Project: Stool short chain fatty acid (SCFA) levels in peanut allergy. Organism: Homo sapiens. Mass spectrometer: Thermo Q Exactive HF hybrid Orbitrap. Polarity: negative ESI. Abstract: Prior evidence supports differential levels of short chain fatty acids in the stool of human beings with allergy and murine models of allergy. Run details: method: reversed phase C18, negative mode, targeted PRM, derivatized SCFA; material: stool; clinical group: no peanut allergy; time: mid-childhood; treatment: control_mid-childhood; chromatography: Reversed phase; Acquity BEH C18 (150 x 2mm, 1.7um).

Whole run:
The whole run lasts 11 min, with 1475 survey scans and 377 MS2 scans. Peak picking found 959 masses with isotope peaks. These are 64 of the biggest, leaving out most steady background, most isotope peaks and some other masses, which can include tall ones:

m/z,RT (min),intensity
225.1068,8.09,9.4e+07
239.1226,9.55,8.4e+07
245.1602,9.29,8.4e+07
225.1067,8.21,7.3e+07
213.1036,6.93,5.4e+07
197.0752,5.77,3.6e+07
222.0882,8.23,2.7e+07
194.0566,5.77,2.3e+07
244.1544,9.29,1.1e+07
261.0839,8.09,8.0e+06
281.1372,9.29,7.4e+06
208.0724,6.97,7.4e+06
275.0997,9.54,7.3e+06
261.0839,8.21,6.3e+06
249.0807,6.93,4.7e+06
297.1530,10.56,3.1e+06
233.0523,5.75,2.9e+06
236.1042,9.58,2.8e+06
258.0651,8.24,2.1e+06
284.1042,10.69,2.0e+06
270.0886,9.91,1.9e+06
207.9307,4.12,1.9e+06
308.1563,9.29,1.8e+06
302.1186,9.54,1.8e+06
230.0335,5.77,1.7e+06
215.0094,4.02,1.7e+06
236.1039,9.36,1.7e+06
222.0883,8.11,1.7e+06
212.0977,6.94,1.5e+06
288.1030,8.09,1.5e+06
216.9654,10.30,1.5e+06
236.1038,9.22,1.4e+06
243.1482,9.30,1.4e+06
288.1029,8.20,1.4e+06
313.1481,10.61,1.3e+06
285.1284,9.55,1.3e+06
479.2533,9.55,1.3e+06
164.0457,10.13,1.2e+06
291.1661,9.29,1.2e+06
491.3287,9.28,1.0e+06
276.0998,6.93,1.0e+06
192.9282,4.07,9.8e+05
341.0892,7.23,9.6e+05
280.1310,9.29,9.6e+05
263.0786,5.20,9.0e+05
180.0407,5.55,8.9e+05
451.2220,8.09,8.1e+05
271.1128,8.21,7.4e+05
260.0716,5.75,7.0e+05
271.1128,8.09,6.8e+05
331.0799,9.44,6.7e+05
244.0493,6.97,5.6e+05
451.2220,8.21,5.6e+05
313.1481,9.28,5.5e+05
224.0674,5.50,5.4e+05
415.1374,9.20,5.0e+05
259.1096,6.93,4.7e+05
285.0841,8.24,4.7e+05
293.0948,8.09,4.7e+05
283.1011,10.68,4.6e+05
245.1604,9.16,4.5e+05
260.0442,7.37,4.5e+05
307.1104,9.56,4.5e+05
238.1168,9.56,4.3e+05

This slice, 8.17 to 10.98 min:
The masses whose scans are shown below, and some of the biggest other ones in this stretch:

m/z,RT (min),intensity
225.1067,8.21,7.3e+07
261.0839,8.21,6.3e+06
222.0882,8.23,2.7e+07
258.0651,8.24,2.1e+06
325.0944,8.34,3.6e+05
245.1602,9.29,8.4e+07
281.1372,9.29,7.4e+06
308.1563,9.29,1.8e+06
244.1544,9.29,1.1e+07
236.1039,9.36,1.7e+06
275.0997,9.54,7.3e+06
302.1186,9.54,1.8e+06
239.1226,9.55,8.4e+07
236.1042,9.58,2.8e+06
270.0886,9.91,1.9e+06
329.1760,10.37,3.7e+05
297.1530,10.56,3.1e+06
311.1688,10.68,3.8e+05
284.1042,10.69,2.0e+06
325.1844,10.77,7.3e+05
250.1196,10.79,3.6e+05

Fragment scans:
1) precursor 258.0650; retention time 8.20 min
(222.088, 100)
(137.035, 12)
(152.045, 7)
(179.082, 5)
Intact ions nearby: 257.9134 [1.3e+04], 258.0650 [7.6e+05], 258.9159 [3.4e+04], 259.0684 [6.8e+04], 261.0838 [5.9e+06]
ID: C10H13ClN3O3-; most likely C10H13N3O3 as [M+Cl]-. No structure assigned. This ion alone may not settle the call.
Fragment ions: 137.035 = C6H5N2O2-; 152.045 = C6H6N3O2-; 179.082 = C9H11N2O2-; 222.088 = C10H12N3O3-

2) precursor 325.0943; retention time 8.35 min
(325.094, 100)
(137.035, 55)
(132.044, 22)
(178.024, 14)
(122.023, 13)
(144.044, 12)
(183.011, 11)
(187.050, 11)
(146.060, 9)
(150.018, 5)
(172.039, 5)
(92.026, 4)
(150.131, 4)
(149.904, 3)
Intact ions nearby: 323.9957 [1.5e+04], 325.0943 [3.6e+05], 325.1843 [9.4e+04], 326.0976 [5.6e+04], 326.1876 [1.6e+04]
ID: C16H13N4O4-; most likely C16H14N4O4 as [M-H]-. No structure assigned.
Fragment ions: 92.026 = C4H2N3-; 122.023 = C6H4NO2-; 132.044 = C8H6NO-; 137.035 = C6H5N2O2-; 144.044 = C7H4N4-•; 146.060 = C9H8NO-; 178.024 = C7H4N3O3-; 187.050 = C10H7N2O2-; 325.094 = C16H13N4O4- (precursor)

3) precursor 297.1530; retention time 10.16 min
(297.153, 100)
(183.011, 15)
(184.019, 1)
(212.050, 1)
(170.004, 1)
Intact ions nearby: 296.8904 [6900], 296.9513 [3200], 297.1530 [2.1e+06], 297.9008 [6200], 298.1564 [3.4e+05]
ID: C16H25O3S-; most likely C16H26O3S as [M-H]-. No structure assigned. Class: Benzene and substituted derivatives.
Structure candidates for C16H26O3S [M-H]-, most likely first: 4-decan-3-ylbenzenesulfonic acid, CCCCCCCC(CC)c1ccc(S(=O)(=O)O)cc1, p=19%; 4-decan-2-ylbenzenesulfonic acid, CCCCCCCCC(C)c1ccc(S(=O)(=O)O)cc1, p=7%; 4-decylbenzenesulfonic acid, CCCCCCCCCCc1ccc(S(=O)(=O)O)cc1, p=5%; 4-decan-5-ylbenzenesulfonic acid, CCCCCC(CCCC)c1ccc(S(=O)(=O)O)cc1, p=4%; C10-LAS, CCCCCCC(CCC)c1ccc(S(=O)(=O)O)cc1, p=4%; other, p=61%
Fragment ions: 183.011 = C8H7O3S-; 297.153 = C16H25O3S- (precursor)

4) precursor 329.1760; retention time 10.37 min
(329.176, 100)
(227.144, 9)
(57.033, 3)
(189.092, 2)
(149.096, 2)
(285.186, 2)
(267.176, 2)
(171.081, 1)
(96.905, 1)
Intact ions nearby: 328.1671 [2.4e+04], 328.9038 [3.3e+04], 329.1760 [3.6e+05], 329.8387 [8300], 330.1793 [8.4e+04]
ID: C20H25O4-; most likely C20H26O4 as [M-H]-. No structure assigned. Class: Prenol lipids.
Structure candidates for C20H26O4 [M-H]-, most likely first: 15-Hydroxy-7-oxodehydroabietic acid, CC(C)(O)c1ccc2c(c1)C(=O)CC1C(C)(C(=O)O)CCCC21C, p=40%; other, p=60%
Fragment ions: 149.096 = C10H13O-; 171.081 = C12H11O-; 189.092 = C12H13O2-; 227.144 = C16H19O-; 285.186 = C19H25O2-; 329.176 = C20H25O4- (precursor)

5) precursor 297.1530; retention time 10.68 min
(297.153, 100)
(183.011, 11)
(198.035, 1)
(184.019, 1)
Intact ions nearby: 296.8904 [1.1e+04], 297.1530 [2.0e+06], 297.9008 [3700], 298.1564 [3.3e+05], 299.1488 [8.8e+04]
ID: C16H25O3S-; most likely C16H26O3S as [M-H]-. No structure assigned. Class: Benzene and substituted derivatives.
Structure candidates for C16H26O3S [M-H]-, most likely first: 4-decan-3-ylbenzenesulfonic acid, CCCCCCCC(CC)c1ccc(S(=O)(=O)O)cc1, p=19%; 4-decan-2-ylbenzenesulfonic acid, CCCCCCCCC(C)c1ccc(S(=O)(=O)O)cc1, p=7%; 4-decylbenzenesulfonic acid, CCCCCCCCCCc1ccc(S(=O)(=O)O)cc1, p=5%; 4-decan-5-ylbenzenesulfonic acid, CCCCCC(CCCC)c1ccc(S(=O)(=O)O)cc1, p=4%; C10-LAS, CCCCCCC(CCC)c1ccc(S(=O)(=O)O)cc1, p=4%; other, p=61%
Fragment ions: 183.011 = C8H7O3S-; 198.035 = C9H10O3S-•; 297.153 = C16H25O3S- (precursor)

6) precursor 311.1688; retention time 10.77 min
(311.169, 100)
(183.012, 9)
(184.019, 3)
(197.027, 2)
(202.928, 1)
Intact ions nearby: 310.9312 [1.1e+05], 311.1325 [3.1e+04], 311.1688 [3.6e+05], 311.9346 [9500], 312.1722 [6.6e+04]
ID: C17H27O3S-; most likely C17H28O3S as [M-H]-. No structure assigned. Class: Benzene and substituted derivatives.
Structure candidates for C17H28O3S [M-H]-, most likely first: 4-undecylbenzenesulfonic acid, CCCCCCCCCCCc1ccc(S(=O)(=O)O)cc1, p=43%; other, p=57%
Fragment ions: 183.012 = C8H7O3S-; 184.019 = C8H8O3S-•; 197.027 = C9H9O3S-; 311.169 = C17H27O3S- (precursor)

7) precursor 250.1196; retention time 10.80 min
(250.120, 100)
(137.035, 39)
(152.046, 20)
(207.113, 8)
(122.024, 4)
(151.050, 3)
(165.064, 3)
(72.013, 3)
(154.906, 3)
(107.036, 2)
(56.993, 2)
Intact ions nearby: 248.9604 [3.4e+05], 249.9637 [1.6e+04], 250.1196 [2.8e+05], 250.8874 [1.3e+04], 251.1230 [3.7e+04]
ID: C12H16N3O3-; most likely C12H17N3O3 as [M-H]-. No structure assigned. Class: Benzene and substituted derivatives.
Structure candidates for C12H17N3O3 [M-H]-, most likely first: CCCCCC(=O)NNc1ccc([N+](=O)[O-])cc1 (in silico), p=17%; other, p=83%
Fragment ions: 122.024 = C6H4NO2-; 137.035 = C6H5N2O2-; 151.050 = C7H7N2O2-; 152.046 = C6H6N3O2-; 207.113 = C11H15N2O2-; 250.120 = C12H16N3O3- (precursor)

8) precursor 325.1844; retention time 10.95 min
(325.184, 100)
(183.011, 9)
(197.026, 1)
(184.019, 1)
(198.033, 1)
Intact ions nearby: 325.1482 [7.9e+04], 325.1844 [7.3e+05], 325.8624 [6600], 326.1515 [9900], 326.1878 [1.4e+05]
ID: C18H29O3S-; most likely C18H30O3S as [M-H]-. No structure assigned. Class: Benzene and substituted derivatives.
Structure candidates for C18H30O3S [M-H]-, most likely first: 4-dodecan-3-ylbenzenesulfonic acid, CCCCCCCCCC(CC)c1ccc(S(=O)(=O)O)cc1, p=17%; 4-dodecan-6-ylbenzenesulfonic acid, CCCCCCC(CCCCC)c1ccc(S(=O)(=O)O)cc1, p=12%; 4-dodecan-2-ylbenzenesulfonic acid, CCCCCCCCCCC(C)c1ccc(S(=O)(=O)O)cc1, p=6%; Dodecylbenzenesulfonic acid, CCCCCCCCCCCCc1ccc(S(=O)(=O)O)cc1, p=5%; other, p=60%
Fragment ions: 183.011 = C8H7O3S-; 184.019 = C8H8O3S-•; 325.184 = C18H29O3S- (precursor)

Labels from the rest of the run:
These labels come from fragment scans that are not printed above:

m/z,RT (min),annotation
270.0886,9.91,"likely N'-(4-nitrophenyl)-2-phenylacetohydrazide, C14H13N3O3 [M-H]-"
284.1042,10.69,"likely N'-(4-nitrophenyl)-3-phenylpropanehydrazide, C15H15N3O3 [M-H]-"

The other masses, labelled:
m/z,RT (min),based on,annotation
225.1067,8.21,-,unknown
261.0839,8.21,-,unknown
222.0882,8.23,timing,probably [M-H]- of the molecule that gives 258.0651 (C10H13N3O3)
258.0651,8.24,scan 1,probably C10H13N3O3 [M+Cl]-
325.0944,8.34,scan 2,probably C16H14N4O4 [M-H]-
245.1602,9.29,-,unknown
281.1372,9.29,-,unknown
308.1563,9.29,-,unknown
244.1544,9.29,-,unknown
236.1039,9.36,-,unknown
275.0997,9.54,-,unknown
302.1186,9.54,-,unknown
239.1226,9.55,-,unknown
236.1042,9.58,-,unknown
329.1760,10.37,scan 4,probably C20H26O4 [M-H]-
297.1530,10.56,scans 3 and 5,probably C16H26O3S [M-H]-
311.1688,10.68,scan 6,probably C17H28O3S [M-H]-
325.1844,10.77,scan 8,probably C18H30O3S [M-H]-
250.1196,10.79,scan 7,probably C12H17N3O3 [M-H]-

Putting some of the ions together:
- At 8.24 min, 2 masses probably come from one molecule, C10H13N3O3: 258.0651 [M+Cl]- and 222.0882 [M-H]-.